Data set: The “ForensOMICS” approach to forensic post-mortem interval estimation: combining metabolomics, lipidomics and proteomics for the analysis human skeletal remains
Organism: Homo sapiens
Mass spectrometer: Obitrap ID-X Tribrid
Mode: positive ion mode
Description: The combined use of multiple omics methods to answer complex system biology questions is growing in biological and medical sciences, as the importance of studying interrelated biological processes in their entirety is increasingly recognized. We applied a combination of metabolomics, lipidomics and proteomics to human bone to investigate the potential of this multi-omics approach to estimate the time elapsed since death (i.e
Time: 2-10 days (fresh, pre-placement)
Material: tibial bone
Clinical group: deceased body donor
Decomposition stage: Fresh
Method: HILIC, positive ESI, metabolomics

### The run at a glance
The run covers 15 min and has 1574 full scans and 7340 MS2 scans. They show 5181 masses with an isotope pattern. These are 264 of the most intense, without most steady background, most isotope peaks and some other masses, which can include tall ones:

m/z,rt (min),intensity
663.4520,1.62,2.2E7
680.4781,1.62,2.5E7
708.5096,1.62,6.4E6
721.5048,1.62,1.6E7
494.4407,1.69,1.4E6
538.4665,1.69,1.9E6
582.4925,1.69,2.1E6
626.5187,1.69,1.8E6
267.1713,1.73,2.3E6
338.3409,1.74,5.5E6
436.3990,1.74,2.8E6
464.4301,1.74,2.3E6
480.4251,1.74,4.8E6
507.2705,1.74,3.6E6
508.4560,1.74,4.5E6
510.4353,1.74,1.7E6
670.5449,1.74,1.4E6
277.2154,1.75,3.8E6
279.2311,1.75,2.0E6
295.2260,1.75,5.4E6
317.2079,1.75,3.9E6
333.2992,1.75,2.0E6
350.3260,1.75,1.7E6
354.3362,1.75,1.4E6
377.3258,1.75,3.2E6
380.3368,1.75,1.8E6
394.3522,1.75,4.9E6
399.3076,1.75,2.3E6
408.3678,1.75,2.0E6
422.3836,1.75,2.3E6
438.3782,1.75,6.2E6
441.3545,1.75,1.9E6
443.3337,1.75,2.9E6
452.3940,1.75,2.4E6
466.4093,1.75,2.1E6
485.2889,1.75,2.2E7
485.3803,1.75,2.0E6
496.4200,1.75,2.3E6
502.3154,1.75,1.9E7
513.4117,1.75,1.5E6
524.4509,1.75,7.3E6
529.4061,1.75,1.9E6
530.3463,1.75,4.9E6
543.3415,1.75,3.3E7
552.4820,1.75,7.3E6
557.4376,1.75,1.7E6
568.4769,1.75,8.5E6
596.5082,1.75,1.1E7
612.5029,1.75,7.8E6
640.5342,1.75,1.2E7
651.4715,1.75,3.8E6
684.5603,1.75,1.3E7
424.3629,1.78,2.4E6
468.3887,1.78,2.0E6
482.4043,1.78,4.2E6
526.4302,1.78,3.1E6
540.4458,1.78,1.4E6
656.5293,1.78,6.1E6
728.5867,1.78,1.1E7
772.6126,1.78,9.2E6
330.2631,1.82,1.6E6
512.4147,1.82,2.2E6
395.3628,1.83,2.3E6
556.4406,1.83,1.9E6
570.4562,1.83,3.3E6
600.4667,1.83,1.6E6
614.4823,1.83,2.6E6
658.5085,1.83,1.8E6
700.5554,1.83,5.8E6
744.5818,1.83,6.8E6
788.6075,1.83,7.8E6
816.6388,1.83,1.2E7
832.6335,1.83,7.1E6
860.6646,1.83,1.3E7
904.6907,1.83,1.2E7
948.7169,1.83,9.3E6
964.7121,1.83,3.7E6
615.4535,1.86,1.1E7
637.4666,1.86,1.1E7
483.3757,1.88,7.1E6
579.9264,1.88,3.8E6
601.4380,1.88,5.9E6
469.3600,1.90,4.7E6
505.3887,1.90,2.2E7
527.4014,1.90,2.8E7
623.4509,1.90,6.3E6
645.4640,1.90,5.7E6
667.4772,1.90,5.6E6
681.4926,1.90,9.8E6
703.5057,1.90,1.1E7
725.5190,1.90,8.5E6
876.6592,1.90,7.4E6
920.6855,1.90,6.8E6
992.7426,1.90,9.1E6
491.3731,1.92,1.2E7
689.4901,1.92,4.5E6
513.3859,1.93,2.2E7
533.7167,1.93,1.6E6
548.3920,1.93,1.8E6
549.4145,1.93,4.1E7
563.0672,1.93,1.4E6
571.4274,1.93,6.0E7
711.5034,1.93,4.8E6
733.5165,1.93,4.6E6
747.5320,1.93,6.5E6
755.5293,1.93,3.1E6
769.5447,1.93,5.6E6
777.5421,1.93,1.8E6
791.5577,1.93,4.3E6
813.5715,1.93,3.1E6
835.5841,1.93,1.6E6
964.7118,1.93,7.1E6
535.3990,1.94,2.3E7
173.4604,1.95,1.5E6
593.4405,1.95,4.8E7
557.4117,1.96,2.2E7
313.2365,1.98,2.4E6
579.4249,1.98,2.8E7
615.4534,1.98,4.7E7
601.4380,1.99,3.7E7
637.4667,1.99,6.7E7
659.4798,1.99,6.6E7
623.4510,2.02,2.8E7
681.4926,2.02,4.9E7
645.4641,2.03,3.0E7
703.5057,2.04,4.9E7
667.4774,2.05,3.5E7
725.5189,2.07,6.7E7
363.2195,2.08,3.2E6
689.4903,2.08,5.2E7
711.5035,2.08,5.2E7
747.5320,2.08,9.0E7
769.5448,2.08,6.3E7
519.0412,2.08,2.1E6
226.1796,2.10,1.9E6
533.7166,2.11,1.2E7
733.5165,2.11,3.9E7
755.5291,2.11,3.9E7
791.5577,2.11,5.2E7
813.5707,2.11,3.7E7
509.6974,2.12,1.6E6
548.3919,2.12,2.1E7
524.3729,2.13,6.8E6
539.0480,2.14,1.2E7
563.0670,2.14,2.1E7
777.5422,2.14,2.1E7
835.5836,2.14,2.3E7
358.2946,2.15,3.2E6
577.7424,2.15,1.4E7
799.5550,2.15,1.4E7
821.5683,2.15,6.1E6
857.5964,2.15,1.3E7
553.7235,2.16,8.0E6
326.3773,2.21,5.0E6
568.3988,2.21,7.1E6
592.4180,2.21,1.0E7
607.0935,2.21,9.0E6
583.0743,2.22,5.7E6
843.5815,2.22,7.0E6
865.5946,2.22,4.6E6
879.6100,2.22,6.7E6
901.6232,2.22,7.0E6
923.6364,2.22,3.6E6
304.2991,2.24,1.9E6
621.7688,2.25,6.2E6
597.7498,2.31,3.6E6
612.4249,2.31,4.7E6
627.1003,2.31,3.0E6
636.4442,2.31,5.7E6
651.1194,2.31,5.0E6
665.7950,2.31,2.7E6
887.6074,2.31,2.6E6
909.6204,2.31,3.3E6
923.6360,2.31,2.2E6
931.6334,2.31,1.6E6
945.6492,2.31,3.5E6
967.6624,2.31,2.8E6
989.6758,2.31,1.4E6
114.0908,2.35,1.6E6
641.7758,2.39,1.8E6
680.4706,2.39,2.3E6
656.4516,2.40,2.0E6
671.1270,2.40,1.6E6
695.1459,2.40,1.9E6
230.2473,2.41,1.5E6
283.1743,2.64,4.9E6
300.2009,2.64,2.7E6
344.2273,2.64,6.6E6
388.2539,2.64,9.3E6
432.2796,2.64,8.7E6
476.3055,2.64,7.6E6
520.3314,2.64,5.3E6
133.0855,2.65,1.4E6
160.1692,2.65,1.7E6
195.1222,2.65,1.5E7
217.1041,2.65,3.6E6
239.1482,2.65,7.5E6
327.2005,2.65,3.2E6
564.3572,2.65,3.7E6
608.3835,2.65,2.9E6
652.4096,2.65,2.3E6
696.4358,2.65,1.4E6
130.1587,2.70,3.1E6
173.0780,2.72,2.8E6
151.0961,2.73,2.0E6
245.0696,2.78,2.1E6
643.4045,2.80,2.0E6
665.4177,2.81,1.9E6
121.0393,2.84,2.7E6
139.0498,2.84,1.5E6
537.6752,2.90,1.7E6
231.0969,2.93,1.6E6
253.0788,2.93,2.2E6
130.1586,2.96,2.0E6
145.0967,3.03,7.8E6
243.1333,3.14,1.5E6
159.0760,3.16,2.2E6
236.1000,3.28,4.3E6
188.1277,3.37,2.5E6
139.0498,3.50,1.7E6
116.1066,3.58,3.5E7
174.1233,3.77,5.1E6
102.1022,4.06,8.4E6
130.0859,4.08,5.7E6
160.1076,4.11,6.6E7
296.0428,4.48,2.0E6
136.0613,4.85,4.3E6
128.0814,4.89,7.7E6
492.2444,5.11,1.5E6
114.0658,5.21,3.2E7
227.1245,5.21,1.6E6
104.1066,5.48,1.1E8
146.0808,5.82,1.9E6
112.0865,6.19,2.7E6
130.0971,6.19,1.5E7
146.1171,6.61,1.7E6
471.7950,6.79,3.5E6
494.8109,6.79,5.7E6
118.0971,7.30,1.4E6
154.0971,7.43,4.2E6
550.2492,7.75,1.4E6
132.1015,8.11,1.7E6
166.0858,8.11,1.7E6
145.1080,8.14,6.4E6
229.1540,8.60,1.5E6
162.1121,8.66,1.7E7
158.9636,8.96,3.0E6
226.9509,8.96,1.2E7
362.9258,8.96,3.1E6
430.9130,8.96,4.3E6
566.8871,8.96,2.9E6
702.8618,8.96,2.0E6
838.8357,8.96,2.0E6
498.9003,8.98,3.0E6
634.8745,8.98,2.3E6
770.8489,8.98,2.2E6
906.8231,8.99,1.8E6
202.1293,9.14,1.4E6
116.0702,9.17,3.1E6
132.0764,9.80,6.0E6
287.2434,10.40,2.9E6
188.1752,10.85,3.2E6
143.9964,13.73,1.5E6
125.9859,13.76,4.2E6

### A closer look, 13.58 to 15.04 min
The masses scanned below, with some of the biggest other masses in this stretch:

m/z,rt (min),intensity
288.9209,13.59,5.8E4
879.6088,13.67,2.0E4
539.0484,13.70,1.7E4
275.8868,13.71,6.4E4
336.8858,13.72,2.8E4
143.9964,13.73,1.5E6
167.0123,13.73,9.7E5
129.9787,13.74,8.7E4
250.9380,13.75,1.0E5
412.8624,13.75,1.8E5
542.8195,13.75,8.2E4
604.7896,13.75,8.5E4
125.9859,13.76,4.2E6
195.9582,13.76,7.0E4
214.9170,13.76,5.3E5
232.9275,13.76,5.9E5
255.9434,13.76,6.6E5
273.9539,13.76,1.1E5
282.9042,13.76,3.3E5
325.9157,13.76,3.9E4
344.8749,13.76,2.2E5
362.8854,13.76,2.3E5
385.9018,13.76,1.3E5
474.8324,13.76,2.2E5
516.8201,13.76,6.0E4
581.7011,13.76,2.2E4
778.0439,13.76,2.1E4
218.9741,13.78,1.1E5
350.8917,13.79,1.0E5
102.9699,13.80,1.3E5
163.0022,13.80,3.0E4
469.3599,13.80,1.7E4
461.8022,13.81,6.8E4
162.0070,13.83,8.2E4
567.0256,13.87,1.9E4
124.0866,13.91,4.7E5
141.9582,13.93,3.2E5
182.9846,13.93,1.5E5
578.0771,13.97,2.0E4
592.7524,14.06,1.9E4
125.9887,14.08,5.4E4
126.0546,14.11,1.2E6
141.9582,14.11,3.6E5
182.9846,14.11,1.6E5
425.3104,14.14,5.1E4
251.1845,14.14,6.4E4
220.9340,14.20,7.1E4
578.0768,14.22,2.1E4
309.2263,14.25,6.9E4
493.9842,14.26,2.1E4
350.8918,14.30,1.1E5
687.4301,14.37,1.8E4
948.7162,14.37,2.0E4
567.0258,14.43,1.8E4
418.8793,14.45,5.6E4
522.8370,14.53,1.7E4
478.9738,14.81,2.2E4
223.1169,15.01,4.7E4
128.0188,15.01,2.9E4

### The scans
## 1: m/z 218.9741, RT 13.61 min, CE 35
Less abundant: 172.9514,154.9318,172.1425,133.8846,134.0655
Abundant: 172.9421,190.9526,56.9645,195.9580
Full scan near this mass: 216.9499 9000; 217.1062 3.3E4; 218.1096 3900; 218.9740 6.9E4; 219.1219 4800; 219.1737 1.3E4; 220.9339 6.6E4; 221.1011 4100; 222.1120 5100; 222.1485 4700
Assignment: Likely inorganic or metal-containing ion.

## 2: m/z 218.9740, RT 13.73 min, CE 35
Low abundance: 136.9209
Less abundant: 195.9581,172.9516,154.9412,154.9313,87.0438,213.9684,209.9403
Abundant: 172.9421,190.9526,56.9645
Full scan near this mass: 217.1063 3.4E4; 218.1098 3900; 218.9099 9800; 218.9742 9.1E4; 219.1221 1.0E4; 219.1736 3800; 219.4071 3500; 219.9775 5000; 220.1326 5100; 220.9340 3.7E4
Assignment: Likely inorganic or metal-containing ion.

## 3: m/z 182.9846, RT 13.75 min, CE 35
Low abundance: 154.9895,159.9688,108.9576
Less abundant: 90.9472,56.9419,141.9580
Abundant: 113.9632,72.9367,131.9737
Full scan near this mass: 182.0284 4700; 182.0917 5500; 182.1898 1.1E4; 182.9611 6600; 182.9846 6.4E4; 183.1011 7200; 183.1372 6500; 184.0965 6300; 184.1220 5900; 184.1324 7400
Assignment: Likely inorganic or metal-containing ion.

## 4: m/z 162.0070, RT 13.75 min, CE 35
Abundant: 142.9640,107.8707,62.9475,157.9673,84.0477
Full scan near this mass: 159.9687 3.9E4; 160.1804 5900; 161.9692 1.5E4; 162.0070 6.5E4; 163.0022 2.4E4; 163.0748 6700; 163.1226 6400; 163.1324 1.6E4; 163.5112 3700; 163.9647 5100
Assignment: Likely inorganic or metal-containing ion.

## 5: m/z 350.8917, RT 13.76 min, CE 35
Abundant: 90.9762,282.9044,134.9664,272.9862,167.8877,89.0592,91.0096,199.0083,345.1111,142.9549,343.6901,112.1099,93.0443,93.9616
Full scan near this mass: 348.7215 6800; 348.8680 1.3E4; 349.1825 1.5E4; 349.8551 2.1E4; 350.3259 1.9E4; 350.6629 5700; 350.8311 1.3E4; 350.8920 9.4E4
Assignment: Likely inorganic or metal-containing ion.

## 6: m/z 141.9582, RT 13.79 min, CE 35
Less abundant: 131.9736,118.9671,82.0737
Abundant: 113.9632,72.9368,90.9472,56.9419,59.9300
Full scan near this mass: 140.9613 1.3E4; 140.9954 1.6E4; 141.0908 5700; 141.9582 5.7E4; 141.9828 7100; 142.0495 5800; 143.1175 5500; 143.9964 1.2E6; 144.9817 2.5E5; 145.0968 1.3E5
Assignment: Likely inorganic or metal-containing ion.

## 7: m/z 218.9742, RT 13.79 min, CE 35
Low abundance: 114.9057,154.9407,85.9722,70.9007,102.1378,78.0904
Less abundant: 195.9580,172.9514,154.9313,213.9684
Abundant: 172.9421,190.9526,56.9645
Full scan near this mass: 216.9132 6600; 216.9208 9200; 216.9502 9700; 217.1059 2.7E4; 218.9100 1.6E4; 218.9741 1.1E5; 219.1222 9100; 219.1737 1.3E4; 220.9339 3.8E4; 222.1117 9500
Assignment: Likely inorganic or metal-containing ion.

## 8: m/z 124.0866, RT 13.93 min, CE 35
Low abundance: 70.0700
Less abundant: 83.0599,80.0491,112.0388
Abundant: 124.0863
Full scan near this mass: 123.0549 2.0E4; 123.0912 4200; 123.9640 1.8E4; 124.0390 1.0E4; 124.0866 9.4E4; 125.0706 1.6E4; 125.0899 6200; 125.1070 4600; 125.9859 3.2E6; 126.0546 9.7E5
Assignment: The ion is C6H10N3+.
Peaks:
  80.0491 C5H6N+ (CH4N2 lost)
  83.0599 C4H7N2+ (C2H3N lost)
  124.0863 precursor

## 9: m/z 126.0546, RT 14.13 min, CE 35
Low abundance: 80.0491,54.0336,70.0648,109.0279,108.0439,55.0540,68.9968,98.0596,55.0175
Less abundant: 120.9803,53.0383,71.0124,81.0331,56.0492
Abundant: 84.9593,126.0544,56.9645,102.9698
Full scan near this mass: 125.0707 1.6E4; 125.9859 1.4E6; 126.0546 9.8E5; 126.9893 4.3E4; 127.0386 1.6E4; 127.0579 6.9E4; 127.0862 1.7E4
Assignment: The ion is C6H8NO2+. Some main peaks are unassigned, so the spectrum may be mixed. The spectrum may be mixed.

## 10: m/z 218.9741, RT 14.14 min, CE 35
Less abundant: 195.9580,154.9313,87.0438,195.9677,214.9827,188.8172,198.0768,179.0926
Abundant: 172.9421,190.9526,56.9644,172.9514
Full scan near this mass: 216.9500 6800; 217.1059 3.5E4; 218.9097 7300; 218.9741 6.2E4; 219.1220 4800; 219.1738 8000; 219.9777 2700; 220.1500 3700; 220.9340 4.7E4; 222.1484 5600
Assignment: Likely inorganic or metal-containing ion.

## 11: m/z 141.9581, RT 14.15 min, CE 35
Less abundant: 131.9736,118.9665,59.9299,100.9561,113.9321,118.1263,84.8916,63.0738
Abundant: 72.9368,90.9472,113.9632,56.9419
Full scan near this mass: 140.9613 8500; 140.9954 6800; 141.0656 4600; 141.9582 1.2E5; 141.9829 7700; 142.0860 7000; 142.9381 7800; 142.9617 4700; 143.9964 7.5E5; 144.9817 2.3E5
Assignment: Likely inorganic or metal-containing ion.

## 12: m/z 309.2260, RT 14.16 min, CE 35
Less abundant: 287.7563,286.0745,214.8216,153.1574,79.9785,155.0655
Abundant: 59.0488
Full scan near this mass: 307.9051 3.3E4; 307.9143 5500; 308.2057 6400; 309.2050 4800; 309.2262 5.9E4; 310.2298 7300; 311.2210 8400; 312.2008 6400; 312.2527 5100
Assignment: Tentatively PPG (5), CC(O)COC(C)COC(C)COC(C)COC(C)CO (C15H32O6, [M+H]+).
Candidates for C15H32O6 [M+H]+, with the chance of each:
  57% PPG (5), CC(O)COC(C)COC(C)COC(C)COC(C)CO
  43% none of these
Peaks:
  59.0488 C3H7O+

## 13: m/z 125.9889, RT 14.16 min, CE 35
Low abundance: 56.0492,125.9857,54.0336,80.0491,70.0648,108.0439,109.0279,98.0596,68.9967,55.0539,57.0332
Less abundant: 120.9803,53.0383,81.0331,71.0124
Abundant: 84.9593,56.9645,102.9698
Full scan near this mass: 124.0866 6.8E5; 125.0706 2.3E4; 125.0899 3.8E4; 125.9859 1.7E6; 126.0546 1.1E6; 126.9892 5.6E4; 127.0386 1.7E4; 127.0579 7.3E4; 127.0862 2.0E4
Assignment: No annotation. The spectrum may be mixed.

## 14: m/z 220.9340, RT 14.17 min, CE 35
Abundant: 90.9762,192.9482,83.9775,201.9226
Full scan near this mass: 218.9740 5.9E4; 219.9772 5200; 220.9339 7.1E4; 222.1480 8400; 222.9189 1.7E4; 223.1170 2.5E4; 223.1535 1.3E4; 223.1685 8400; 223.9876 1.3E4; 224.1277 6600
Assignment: Likely inorganic or metal-containing ion.

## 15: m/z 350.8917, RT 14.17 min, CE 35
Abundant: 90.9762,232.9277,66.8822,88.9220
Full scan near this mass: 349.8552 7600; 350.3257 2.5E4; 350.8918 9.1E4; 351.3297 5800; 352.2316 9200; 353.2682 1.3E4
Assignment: Likely inorganic or metal-containing ion.

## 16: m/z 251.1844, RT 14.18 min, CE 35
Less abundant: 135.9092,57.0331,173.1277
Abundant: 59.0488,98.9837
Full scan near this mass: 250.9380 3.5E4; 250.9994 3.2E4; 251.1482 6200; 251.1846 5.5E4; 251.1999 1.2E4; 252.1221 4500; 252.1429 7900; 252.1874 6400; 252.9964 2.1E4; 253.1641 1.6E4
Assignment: Likely Tetrapropylene glycol, CC(O)COC(C)COC(C)COC(C)CO (C12H26O5, [M+H]+). Class: Organooxygen compounds. The spectrum may be mixed.
Candidates for C12H26O5 [M+H]+, with the chance of each:
  70% Tetrapropylene glycol, CC(O)COC(C)COC(C)COC(C)CO
  30% none of these
Peaks:
  57.0331 C3H5O+
  59.0488 C3H7O+

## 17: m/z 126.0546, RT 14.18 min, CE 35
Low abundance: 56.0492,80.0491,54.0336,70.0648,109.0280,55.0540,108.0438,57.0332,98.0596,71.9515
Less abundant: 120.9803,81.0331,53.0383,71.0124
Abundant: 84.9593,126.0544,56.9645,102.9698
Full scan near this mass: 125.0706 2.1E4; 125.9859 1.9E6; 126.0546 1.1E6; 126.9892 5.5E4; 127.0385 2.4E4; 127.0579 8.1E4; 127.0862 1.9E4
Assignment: The ion is C6H8NO2+. Some main peaks are unassigned, so the spectrum may be mixed. The spectrum may be mixed.

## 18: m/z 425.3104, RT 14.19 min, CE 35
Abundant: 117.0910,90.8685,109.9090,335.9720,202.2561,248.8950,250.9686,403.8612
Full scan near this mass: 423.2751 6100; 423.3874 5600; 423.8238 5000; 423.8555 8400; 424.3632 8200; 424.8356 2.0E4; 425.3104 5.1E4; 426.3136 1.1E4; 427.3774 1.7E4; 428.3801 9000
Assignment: Tentatively PPG (7), CC(O)COC(C)COC(C)COC(C)COC(C)COC(C)COC(C)CO (C21H44O8, [M+H]+). Some main peaks are unassigned, so the spectrum may be mixed.

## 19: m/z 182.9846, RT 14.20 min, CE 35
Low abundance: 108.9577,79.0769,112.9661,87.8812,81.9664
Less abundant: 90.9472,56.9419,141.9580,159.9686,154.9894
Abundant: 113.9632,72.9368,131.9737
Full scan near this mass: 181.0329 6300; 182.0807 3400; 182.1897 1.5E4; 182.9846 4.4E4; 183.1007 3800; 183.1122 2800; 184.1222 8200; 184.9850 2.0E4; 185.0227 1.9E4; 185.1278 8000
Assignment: Likely inorganic or metal-containing ion.

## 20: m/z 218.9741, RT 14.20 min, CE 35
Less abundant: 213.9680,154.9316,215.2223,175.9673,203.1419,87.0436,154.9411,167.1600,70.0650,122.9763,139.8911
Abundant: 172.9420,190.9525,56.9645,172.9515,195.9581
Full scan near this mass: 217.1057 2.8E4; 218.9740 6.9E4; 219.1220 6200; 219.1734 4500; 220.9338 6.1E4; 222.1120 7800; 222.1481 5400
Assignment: Likely inorganic or metal-containing ion.

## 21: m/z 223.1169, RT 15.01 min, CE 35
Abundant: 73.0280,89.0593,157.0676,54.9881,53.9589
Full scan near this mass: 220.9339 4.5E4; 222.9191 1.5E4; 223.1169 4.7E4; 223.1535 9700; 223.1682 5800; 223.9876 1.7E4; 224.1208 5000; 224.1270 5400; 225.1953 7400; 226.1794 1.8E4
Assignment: Tentative composition C9H19O6+.
Peaks:
  73.0280 C3H5O2+
  89.0593 C4H9O2+

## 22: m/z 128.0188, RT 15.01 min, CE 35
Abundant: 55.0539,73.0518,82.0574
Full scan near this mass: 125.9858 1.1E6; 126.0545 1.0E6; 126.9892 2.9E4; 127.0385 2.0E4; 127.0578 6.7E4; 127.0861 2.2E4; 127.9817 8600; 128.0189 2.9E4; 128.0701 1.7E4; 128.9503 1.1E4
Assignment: Likely inorganic or metal-containing ion. This scan alone may not settle the call. The spectrum may be mixed.

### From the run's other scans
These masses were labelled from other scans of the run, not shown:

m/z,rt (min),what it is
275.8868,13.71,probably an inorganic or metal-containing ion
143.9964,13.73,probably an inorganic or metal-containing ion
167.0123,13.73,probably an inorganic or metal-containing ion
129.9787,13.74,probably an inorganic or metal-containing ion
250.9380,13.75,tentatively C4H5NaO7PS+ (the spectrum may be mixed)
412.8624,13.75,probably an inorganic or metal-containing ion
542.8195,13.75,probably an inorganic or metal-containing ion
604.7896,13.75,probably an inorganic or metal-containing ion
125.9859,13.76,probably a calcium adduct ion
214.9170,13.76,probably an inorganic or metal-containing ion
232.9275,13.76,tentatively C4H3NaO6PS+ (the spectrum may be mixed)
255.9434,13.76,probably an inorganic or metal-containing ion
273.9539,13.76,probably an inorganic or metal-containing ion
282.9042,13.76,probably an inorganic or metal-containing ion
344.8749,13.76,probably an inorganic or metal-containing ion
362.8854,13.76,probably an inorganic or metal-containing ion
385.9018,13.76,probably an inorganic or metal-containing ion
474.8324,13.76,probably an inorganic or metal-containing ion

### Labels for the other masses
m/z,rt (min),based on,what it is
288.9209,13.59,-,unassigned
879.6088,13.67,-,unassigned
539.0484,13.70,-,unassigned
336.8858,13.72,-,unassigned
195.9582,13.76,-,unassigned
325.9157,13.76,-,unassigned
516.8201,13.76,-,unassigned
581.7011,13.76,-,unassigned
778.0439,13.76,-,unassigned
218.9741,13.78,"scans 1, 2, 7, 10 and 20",probably an inorganic or metal-containing ion
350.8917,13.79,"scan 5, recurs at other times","probably an inorganic or metal-containing ion (perhaps background, or a peak's tail)"
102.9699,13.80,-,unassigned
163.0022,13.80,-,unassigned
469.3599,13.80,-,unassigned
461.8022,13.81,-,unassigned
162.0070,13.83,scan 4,probably an inorganic or metal-containing ion
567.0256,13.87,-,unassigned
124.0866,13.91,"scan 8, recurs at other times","C6H10N3+ (perhaps background, or a peak's tail)"
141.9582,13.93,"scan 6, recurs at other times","probably an inorganic or metal-containing ion (perhaps background, or a peak's tail)"
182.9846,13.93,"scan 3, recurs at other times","probably an inorganic or metal-containing ion (perhaps background, or a peak's tail)"
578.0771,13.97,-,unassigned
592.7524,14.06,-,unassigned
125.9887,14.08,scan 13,unassigned
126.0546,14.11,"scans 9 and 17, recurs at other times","probably C6H8NO2+ (the spectrum may be mixed) (perhaps background, or a peak's tail)"
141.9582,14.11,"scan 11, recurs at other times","probably an inorganic or metal-containing ion (perhaps background, or a peak's tail)"
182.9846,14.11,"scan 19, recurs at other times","probably an inorganic or metal-containing ion (perhaps background, or a peak's tail)"
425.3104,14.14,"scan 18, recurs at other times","tentatively PPG (7), C21H44O8 [M+H]+ (the spectrum may be mixed), usually a lab contaminant (perhaps background, or a peak's tail)"
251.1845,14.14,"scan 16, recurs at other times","likely Tetrapropylene glycol, C12H26O5 [M+H]+ (the spectrum may be mixed), usually a lab contaminant (perhaps background, or a peak's tail)"
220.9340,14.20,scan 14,probably an inorganic or metal-containing ion
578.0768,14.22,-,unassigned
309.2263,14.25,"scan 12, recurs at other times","tentatively PPG (5), C15H32O6 [M+H]+, usually a lab contaminant (perhaps background, or a peak's tail)"
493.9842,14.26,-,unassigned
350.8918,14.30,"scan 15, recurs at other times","probably an inorganic or metal-containing ion (perhaps background, or a peak's tail)"
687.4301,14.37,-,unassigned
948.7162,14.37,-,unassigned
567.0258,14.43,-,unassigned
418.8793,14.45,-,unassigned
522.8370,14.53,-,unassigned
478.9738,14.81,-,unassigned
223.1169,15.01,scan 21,tentatively C9H19O6+
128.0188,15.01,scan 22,probably an inorganic or metal-containing ion